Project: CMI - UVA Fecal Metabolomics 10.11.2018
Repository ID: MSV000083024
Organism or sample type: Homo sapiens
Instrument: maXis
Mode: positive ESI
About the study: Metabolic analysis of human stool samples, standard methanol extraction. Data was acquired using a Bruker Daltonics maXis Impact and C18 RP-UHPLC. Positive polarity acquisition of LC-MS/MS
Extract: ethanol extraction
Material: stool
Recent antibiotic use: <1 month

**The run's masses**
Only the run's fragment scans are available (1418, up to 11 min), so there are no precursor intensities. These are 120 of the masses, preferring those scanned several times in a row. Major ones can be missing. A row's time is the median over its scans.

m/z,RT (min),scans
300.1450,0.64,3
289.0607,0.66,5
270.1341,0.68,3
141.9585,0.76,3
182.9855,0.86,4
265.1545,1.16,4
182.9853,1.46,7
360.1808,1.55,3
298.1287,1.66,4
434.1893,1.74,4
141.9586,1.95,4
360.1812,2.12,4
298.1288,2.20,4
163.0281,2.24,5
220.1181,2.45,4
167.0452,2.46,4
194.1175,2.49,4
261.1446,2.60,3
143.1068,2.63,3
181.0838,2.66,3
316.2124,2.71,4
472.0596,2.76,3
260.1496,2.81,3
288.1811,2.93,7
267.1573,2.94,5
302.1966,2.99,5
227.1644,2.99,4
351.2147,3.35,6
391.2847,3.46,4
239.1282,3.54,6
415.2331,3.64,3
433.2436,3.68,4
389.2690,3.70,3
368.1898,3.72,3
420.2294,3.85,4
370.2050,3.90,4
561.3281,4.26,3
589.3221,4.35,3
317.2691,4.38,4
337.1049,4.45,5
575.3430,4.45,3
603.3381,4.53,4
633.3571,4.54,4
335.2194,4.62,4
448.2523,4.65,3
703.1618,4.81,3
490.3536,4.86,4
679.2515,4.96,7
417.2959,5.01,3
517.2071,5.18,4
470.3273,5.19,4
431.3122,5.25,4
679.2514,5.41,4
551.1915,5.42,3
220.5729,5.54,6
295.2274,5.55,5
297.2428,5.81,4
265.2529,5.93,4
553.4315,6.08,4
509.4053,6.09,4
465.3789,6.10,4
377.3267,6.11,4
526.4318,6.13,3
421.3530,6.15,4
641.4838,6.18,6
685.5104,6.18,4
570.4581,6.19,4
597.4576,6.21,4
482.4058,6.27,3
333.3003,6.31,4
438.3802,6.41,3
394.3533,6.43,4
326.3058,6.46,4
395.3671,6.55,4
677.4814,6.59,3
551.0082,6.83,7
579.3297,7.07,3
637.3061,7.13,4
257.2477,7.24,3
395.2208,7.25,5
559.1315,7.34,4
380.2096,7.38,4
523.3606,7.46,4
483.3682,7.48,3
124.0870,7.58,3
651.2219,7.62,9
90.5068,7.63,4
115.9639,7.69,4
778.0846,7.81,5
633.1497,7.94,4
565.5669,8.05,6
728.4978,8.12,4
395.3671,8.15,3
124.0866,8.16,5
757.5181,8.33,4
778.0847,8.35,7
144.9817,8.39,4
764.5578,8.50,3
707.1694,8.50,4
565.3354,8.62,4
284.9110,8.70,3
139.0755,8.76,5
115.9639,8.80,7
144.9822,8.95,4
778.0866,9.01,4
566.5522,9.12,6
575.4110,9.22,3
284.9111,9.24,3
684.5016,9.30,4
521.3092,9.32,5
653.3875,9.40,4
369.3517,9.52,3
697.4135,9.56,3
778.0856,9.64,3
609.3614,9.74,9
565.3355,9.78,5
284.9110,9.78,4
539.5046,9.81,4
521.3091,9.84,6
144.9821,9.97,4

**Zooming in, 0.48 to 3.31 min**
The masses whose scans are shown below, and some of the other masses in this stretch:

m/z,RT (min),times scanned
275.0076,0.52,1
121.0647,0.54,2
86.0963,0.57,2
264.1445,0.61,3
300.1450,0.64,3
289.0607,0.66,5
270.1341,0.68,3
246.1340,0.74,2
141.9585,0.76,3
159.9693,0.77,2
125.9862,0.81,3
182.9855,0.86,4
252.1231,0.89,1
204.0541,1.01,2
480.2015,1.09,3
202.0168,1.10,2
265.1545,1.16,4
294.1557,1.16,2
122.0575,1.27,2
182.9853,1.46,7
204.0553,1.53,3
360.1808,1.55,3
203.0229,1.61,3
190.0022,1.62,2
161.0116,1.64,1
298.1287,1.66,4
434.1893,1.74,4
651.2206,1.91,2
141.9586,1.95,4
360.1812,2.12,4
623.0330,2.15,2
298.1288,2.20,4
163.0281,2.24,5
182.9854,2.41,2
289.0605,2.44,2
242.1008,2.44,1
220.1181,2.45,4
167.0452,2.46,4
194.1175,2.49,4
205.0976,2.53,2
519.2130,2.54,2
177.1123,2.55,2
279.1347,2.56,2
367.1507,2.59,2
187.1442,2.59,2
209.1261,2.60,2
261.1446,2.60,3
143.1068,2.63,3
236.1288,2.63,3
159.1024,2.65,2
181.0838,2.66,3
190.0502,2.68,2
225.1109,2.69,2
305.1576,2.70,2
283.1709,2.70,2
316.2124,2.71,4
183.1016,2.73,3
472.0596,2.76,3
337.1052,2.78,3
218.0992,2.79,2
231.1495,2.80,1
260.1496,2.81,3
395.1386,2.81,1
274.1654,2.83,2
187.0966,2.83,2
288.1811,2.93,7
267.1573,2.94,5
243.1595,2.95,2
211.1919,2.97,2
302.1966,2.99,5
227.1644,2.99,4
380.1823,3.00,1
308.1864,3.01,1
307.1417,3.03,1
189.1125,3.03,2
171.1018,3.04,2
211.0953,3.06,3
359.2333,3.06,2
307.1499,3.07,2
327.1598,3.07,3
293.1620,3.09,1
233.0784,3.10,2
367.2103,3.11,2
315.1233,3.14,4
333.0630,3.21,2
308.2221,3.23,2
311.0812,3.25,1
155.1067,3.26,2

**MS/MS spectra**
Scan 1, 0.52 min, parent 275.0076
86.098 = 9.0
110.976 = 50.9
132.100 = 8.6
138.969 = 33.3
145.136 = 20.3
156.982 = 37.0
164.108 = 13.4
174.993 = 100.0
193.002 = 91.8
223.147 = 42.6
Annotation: Formula: undetermined. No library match.

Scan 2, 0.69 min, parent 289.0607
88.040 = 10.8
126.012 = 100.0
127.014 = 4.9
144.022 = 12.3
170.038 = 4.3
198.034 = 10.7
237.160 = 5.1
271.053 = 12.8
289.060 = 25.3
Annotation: By mass alone: 88.040 C3H6NO2+. Formula candidates: C9H13N4O5S+, score 0.13. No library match.

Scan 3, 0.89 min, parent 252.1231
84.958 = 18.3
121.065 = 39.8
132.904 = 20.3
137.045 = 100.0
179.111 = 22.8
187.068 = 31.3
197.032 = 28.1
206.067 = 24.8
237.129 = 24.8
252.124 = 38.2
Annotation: Ion formula probably C13H18NO4+. Some main peaks are unassigned, so the spectrum may be mixed.

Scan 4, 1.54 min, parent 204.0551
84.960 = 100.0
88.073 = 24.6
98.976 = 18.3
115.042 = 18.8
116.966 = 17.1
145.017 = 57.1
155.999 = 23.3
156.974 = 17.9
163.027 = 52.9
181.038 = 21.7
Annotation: Formula: undetermined. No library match.

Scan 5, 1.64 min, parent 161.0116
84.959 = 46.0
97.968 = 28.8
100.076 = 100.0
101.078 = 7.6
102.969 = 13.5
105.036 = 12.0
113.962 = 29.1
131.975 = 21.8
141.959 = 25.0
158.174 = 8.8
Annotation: Reads as inorganic or metal-containing ion. Confidence 0.80.

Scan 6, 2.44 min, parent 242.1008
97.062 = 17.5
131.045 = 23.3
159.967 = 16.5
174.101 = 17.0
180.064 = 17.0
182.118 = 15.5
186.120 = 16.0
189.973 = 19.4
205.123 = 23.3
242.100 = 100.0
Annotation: Ion formula probably C9H17NNaO5+. Another ion of the same compound would help confirm this. Some main peaks are unassigned, so the spectrum may be mixed.

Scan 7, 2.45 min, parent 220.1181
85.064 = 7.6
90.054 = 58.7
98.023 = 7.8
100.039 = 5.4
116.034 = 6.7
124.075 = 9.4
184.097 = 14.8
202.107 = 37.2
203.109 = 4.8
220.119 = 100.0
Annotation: C9H17NO5, seen as [M+H]+; assigned to pantothenic acid, CC(C)(CO)C(O)C(=O)NCCC(=O)O. Confidence 0.90. Likely class: Organooxygen compounds.
Structure candidates for C9H17NO5 [M+H]+, most likely first: pantothenic acid, CC(C)(CO)C(O)C(=O)NCCC(=O)O, p=0.90 | other, p=0.10

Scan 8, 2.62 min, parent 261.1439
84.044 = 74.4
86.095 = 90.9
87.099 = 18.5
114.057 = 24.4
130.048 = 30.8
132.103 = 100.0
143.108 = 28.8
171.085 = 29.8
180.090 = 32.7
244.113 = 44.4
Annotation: [M+H]+ of C11H20N2O5; a weak lead is gamma-Glutamylleucine, CC(C)CC(NC(=O)CCC(N)C(=O)O)C(=O)O or something close to it.

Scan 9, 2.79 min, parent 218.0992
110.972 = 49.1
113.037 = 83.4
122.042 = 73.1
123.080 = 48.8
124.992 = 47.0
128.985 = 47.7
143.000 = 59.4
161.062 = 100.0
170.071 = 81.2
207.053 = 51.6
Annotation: Formula: undetermined. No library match.

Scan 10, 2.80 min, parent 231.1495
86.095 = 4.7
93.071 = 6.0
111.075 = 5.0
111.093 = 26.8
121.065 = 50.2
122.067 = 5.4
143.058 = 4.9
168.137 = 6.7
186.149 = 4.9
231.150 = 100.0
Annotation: Ion C14H19N2O+, likely [M+H]+ of C14H18N2O; structure open. Confidence 0.73.

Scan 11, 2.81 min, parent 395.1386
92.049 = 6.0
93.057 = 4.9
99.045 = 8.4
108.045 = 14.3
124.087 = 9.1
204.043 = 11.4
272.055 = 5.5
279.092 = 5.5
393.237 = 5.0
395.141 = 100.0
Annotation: Ion formula probably C17H23N4O5S+. Confidence 0.56.
Structure candidates for C17H22N4O5S [M+H]+, most likely first: COCCOCC(=O)Nc1ccc(S(=O)(=O)Nc2cc(C)nc(C)n2)cc1, p=0.39 | other, p=0.61

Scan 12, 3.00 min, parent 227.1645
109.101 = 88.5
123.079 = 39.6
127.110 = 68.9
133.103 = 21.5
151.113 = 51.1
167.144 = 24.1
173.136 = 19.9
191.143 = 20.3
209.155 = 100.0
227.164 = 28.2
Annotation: Precursor loses 2 H2O to 191.143, C2H4O2 to 167.144. Composition C13H23O3+; not identified further. A better scan would help confirm this.

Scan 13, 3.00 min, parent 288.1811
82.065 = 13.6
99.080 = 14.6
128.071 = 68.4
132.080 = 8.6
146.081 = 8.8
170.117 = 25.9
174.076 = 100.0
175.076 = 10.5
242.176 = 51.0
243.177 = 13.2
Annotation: Precursor loses CH2O2 to 242.176. Ion formula probably C14H26NO5+. Confidence 0.68.

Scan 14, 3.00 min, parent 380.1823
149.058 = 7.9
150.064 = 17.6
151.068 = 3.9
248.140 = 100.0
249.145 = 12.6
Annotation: Precursor loses C5H8O4 to 248.140. Likely CCCCCC(=O)Cc1cnc2ccn(C3OC(CO)C(O)C3O)c(=O)n12 (C18H25N3O6, [M+H]+). Confidence 0.75. Likely class: Pyrimidine nucleosides.
Structure candidates for C18H25N3O6 [M+H]+, most likely first: CCCCCC(=O)Cc1cnc2ccn(C3OC(CO)C(O)C3O)c(=O)n12, p=0.75 | other, p=0.25

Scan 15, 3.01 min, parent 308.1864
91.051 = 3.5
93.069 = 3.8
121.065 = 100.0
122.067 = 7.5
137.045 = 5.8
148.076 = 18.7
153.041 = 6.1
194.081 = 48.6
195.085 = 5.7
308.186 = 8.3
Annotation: Ion C17H26NO4+, likely [M+H]+ of C17H25NO4; structure open. Confidence 0.97.
Structure candidates for C17H25NO4 [M+H]+, most likely first: CCCCCC(=O)CC(NCCc1ccc(O)cc1)C(=O)O (in silico), p=0.17 | other, p=0.83

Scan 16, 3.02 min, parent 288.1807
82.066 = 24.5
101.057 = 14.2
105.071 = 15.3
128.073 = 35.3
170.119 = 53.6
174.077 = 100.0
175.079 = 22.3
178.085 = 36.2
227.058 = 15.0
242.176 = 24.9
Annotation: Composition C14H26NO5+; not identified further. A better scan would help confirm this.

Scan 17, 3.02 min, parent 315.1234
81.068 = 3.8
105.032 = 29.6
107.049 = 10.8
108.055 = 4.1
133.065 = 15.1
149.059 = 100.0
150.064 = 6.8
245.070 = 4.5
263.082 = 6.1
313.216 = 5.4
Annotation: [M+H]+ of C18H18O5; best candidate, uncertain: Diethylene glycol dibenzoate, O=C(OCCOCCOC(=O)c1ccccc1)c1ccccc1. Confidence 0.51.
Structure candidates for C18H18O5 [M+H]+, most likely first: Diethylene glycol dibenzoate, O=C(OCCOCCOC(=O)c1ccccc1)c1ccccc1, p=0.51 | other, p=0.49

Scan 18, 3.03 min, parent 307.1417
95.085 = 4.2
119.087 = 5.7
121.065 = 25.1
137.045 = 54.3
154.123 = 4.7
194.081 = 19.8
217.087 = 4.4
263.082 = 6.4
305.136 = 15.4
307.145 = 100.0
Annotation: By mass alone: 154.123 C9H16NO+, 121.065 C8H9O+, 95.085 C7H11+. Formula: undetermined. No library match.

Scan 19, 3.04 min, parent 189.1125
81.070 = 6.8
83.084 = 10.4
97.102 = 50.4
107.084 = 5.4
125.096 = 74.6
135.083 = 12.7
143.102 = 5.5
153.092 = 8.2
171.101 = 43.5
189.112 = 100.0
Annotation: Precursor loses H2O to 171.101, 2 H2O to 153.092, CH2O2 + H2O to 125.096. [M+H]+ of C9H16O4; best candidate, uncertain: Azelaic acid, O=C(O)CCCCCCCC(=O)O. Confidence 0.66.
Structure candidates for C9H16O4 [M+H]+, most likely first: Azelaic acid, O=C(O)CCCCCCCC(=O)O, p=0.66 | other, p=0.34

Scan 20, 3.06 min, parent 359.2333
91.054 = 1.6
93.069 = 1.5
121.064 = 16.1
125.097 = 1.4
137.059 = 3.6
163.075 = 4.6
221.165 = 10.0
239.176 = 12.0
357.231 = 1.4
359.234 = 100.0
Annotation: Composition C21H31N2O3+; not identified further. Confidence 0.93.

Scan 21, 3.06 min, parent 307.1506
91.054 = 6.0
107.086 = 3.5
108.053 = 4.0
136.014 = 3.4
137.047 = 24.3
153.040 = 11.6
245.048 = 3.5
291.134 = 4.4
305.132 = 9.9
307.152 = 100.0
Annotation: By mass alone: 107.086 C8H11+, 91.054 C7H7+. Formula: undetermined. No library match.

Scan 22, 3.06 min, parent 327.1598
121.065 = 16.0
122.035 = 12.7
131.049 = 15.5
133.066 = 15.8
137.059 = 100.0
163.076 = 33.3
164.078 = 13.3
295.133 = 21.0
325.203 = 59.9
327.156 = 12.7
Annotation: Precursor loses CH4O to 295.133. Ion C20H23O4+, likely [M+H]+ of C20H22O4; structure open. A better scan would help confirm this. Confidence 0.73.

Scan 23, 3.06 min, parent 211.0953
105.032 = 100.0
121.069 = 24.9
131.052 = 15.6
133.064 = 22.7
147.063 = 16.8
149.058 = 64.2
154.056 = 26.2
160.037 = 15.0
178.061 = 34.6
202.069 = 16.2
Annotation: Ion formula probably C9H16NaO4+. A better scan would help confirm this.

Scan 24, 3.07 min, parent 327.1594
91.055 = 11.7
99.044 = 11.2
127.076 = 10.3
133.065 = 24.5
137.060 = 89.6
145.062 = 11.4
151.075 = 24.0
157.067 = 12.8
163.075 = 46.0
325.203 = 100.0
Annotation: Ion C20H23O4+, likely [M+H]+ of C20H22O4; structure open. Confidence 0.89.
Structure candidates for C20H26O6 [M+H-2H2O]+, most likely first: Secoisolariciresinol, COc1cc(CC(CO)C(CO)Cc2ccc(O)c(OC)c2)ccc1O, p=0.10 | other, p=0.90

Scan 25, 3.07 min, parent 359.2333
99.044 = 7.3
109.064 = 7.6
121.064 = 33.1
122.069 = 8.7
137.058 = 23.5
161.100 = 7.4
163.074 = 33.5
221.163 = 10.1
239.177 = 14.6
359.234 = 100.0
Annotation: Composition C21H31N2O3+; not identified further. A better scan would help confirm this.

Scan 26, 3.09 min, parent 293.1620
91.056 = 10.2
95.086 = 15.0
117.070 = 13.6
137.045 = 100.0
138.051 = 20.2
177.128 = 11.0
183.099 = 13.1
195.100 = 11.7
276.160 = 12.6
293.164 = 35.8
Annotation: By mass alone: 117.070 C9H9+, 95.086 C7H11+. Formula: undetermined. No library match.

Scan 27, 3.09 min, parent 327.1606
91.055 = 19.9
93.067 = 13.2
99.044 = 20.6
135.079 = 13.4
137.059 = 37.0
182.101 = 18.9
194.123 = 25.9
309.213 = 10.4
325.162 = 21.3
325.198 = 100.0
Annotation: Composition C20H23O4+; not identified further. A better scan would help confirm this. Some main peaks are unassigned, so the spectrum may be mixed.

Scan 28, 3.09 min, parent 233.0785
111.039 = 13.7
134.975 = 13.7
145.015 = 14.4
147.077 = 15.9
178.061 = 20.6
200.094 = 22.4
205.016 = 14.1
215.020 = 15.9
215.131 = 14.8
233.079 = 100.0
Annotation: Precursor loses C3H2O3 to 147.077. Ion formula probably C11H14NaO4+. A better scan would help confirm this. Some main peaks are unassigned, so the spectrum may be mixed.

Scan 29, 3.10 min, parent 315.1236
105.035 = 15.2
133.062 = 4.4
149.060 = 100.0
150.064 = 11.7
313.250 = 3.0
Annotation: [M+H]+ of C18H18O5; a weak lead is Diethylene glycol dibenzoate, O=C(OCCOCCOC(=O)c1ccccc1)c1ccccc1 or something close to it. A better scan would help confirm this. Confidence 0.52.
Structure candidates for C18H18O5 [M+H]+, most likely first: Diethylene glycol dibenzoate, O=C(OCCOCCOC(=O)c1ccccc1)c1ccccc1, p=0.40 | other, p=0.60

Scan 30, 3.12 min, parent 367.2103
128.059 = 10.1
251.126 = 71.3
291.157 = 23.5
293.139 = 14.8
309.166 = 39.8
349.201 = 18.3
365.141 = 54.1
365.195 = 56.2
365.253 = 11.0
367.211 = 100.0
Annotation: Ion formula probably C18H32NaO6+. A better scan would help confirm this.

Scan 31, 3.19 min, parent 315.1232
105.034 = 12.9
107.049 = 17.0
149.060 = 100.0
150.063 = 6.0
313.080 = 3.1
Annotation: Likely Diethylene glycol dibenzoate, O=C(OCCOCCOC(=O)c1ccccc1)c1ccccc1 (C18H18O5, [M+H]+). A better scan would help confirm this. Confidence 0.78.
Structure candidates for C18H18O5 [M+H]+, most likely first: Diethylene glycol dibenzoate, O=C(OCCOCCOC(=O)c1ccccc1)c1ccccc1, p=0.78 | other, p=0.22

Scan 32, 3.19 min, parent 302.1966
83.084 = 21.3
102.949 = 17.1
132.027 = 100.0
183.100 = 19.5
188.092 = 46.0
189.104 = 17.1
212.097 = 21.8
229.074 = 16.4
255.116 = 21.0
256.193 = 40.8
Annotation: Ion formula probably C15H28NO5+. Some main peaks are unassigned, so the spectrum may be mixed.

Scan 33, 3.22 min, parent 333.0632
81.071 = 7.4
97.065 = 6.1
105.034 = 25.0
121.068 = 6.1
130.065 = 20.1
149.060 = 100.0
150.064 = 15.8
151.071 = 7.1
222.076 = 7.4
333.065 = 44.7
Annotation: [M+Na]+ of C12H14N4O4S; best candidate, uncertain: Sulfadimethoxine, COc1cc(NS(=O)(=O)c2ccc(N)cc2)nc(OC)n1. Another ion of the same compound would help confirm this. Confidence 0.53.

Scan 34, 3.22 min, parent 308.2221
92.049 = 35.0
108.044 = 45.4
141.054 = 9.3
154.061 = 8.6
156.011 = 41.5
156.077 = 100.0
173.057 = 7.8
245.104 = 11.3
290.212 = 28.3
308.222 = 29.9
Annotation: Precursor loses H2O to 290.212. Ion C18H30NO3+, likely [M+H]+ of C18H29NO3; structure open.

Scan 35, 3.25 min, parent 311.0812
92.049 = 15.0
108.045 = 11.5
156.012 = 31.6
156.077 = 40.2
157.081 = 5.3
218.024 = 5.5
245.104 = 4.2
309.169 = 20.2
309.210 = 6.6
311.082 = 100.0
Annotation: Comes out with scan 33, and together they fit one molecule, C12H14N4O4S, as [M+Na]+ there and [M+H]+ here. Likely Sulfadimethoxine, COc1cc(NS(=O)(=O)c2ccc(N)cc2)nc(OC)n1 (C12H14N4O4S, [M+H]+). Confidence 0.73. Likely class: Benzene and substituted derivatives.
Structure candidates for C12H14N4O4S [M+H]+, most likely first: Sulfadimethoxine, COc1cc(NS(=O)(=O)c2ccc(N)cc2)nc(OC)n1, p=0.73 | sulphamoprine, COc1cc(OC)nc(NS(=O)(=O)c2ccc(N)cc2)n1, p=0.09 | Sulfadoxine, COc1ncnc(NS(=O)(=O)c2ccc(N)cc2)c1OC, p=0.05 | other, p=0.13

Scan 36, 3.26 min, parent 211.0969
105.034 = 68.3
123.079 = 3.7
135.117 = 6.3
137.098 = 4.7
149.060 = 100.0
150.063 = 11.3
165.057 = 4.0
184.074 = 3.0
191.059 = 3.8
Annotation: Likely 2-(2-Hydroxyethoxy)ethyl benzoate, O=C(OCCOCCO)c1ccccc1 (C11H14O4, [M+H]+). Confidence 0.73. Likely class: Benzene and substituted derivatives.
Structure candidates for C11H14O4 [M+H]+, most likely first: 2-(2-Hydroxyethoxy)ethyl benzoate, O=C(OCCOCCO)c1ccccc1, p=0.73 | other, p=0.27

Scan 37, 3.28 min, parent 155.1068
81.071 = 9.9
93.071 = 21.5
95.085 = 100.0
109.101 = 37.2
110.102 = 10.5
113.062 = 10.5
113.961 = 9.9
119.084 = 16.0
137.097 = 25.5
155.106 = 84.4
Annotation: Precursor loses H2O to 137.097, CH2O2 to 109.101, C2H4O2 to 95.085. Ion C9H15O2+, likely [M+H]+ of C9H14O2; structure open. Confidence 0.92. Likely class: Lactones. A better scan would help confirm this.
Structure candidates for C9H14O2 [M+H]+, most likely first: Octahydrocoumarin, trans-(-)-, O=C1CCC2CCCCC2O1, p=0.30 | 5-pent-1-enyloxolan-2-one, CCCC=CC1CCC(=O)O1, p=0.16 | 5-(3-methylbut-1-enyl)oxolan-2-one, CC(C)C=CC1CCC(=O)O1, p=0.04 | 5-(2,2-dimethylcyclopropyl)oxolan-2-one, CC1(C)CC1C1CCC(=O)O1, p=0.03 | other, p=0.47

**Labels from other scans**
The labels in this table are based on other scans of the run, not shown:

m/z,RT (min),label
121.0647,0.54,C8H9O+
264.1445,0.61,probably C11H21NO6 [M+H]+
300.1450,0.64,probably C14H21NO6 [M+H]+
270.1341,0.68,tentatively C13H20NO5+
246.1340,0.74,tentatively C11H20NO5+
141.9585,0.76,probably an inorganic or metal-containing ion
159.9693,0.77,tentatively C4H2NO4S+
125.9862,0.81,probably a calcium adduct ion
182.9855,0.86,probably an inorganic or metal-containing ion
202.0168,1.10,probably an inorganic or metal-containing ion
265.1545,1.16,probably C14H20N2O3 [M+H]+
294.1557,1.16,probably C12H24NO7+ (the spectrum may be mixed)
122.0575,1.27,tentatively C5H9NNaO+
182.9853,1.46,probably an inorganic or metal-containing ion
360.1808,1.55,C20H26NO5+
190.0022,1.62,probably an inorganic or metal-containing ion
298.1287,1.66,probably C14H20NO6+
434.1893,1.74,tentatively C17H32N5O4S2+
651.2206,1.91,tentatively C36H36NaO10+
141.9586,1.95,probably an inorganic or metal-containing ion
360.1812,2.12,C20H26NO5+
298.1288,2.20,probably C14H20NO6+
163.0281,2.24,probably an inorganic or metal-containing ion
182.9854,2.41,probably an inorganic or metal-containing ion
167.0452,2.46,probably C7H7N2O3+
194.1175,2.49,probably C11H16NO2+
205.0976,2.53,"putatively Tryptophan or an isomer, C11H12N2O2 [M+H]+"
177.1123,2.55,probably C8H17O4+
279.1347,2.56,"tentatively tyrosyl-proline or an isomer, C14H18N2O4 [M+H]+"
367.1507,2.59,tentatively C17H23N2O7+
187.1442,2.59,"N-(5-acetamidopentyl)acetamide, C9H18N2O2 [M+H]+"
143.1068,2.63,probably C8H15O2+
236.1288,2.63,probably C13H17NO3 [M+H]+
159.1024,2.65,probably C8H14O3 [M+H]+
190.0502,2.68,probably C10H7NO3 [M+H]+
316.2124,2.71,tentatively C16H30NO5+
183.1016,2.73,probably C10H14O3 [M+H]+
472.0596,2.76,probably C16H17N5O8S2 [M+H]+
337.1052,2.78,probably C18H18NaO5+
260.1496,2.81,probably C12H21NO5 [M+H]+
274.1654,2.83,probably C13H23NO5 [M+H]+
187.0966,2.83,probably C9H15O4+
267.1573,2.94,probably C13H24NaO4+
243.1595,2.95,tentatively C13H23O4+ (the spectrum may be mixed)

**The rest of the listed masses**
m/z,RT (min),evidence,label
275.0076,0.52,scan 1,no label
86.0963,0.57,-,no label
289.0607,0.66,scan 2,no label
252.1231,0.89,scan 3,tentatively C13H18NO4+ (the spectrum may be mixed)
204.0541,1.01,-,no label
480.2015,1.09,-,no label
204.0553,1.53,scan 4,no label
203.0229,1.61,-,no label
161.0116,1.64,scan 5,probably an inorganic or metal-containing ion
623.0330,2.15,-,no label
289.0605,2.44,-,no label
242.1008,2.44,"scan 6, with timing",probably [M+Na]+ of the molecule that gives 220.1181 (pantothenic acid)
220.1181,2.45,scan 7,"pantothenic acid, C9H17NO5 [M+H]+"
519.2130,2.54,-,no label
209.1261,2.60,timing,probably [M+Na]+ of the molecule that gives 187.1442 (N-(5-acetamidopentyl)acetamide)
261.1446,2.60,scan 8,"tentatively gamma-Glutamylleucine or an isomer, C11H20N2O5 [M+H]+"
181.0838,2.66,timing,probably [M+Na]+ of the molecule that gives 159.1024 (C8H14O3)
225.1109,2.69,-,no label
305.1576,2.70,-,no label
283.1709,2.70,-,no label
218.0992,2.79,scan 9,no label
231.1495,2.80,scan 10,probably C14H18N2O [M+H]+
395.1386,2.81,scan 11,tentatively C17H23N4O5S+
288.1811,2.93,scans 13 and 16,tentatively C14H26NO5+
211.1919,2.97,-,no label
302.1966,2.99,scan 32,tentatively C15H28NO5+ (the spectrum may be mixed)
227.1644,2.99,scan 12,probably C13H23O3+
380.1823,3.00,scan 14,"likely CCCCCC(=O)Cc1cnc2ccn(C3OC(CO)C(O)C3O)c(=O)n12, C18H25N3O6 [M+H]+"
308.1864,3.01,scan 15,probably C17H25NO4 [M+H]+
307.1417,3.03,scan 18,no label
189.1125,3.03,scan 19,"tentatively Azelaic acid, C9H16O4 [M+H]+"
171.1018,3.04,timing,probably [M+H-H2O]+ of the molecule that gives 189.1125 (tentatively Azelaic acid)
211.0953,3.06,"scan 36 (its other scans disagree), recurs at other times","likely 2-(2-Hydroxyethoxy)ethyl benzoate, C11H14O4 [M+H]+, usually a lab contaminant (perhaps background, or a peak's tail)"
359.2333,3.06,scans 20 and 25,C21H31N2O3+
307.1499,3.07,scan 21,no label
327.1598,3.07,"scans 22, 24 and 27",probably C20H22O4 [M+H]+
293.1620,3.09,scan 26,no label
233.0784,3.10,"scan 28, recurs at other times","tentatively C11H14NaO4+ (the spectrum may be mixed) (perhaps background, or a peak's tail)"
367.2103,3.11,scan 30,tentatively C18H32NaO6+
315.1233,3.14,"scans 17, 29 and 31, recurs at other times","likely Diethylene glycol dibenzoate, C18H18O5 [M+H]+, usually a lab contaminant (perhaps background, or a peak's tail)"
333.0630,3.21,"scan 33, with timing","probably [M+Na]+ of the molecule that gives 311.0812 (likely Sulfadimethoxine), often an added standard"
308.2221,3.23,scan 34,probably C18H29NO3 [M+H]+
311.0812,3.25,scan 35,"likely Sulfadimethoxine, C12H14N4O4S [M+H]+, often an added standard"
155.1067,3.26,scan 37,probably C9H14O2 [M+H]+

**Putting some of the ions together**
- At 2.45 min, 2 masses probably come from one molecule, pantothenic acid (C9H17NO5): 220.1181 [M+H]+ and 242.1008 [M+Na]+.
- At 2.59 min, 2 masses probably come from one molecule, N-(5-acetamidopentyl)acetamide (C9H18N2O2): 187.1442 [M+H]+ and 209.1261 [M+Na]+.
- At 2.65 min, 2 masses probably come from one molecule, C8H14O3: 159.1024 [M+H]+ and 181.0838 [M+Na]+.
- At 3.03 min, 2 masses probably come from one molecule, tentatively Azelaic acid (C9H16O4): 189.1125 [M+H]+ and 171.1018 [M+H-H2O]+.
- At 3.25 min, 2 masses probably come from one molecule, likely Sulfadimethoxine (C12H14N4O4S), often an added standard: 311.0812 [M+H]+ and 333.0630 [M+Na]+.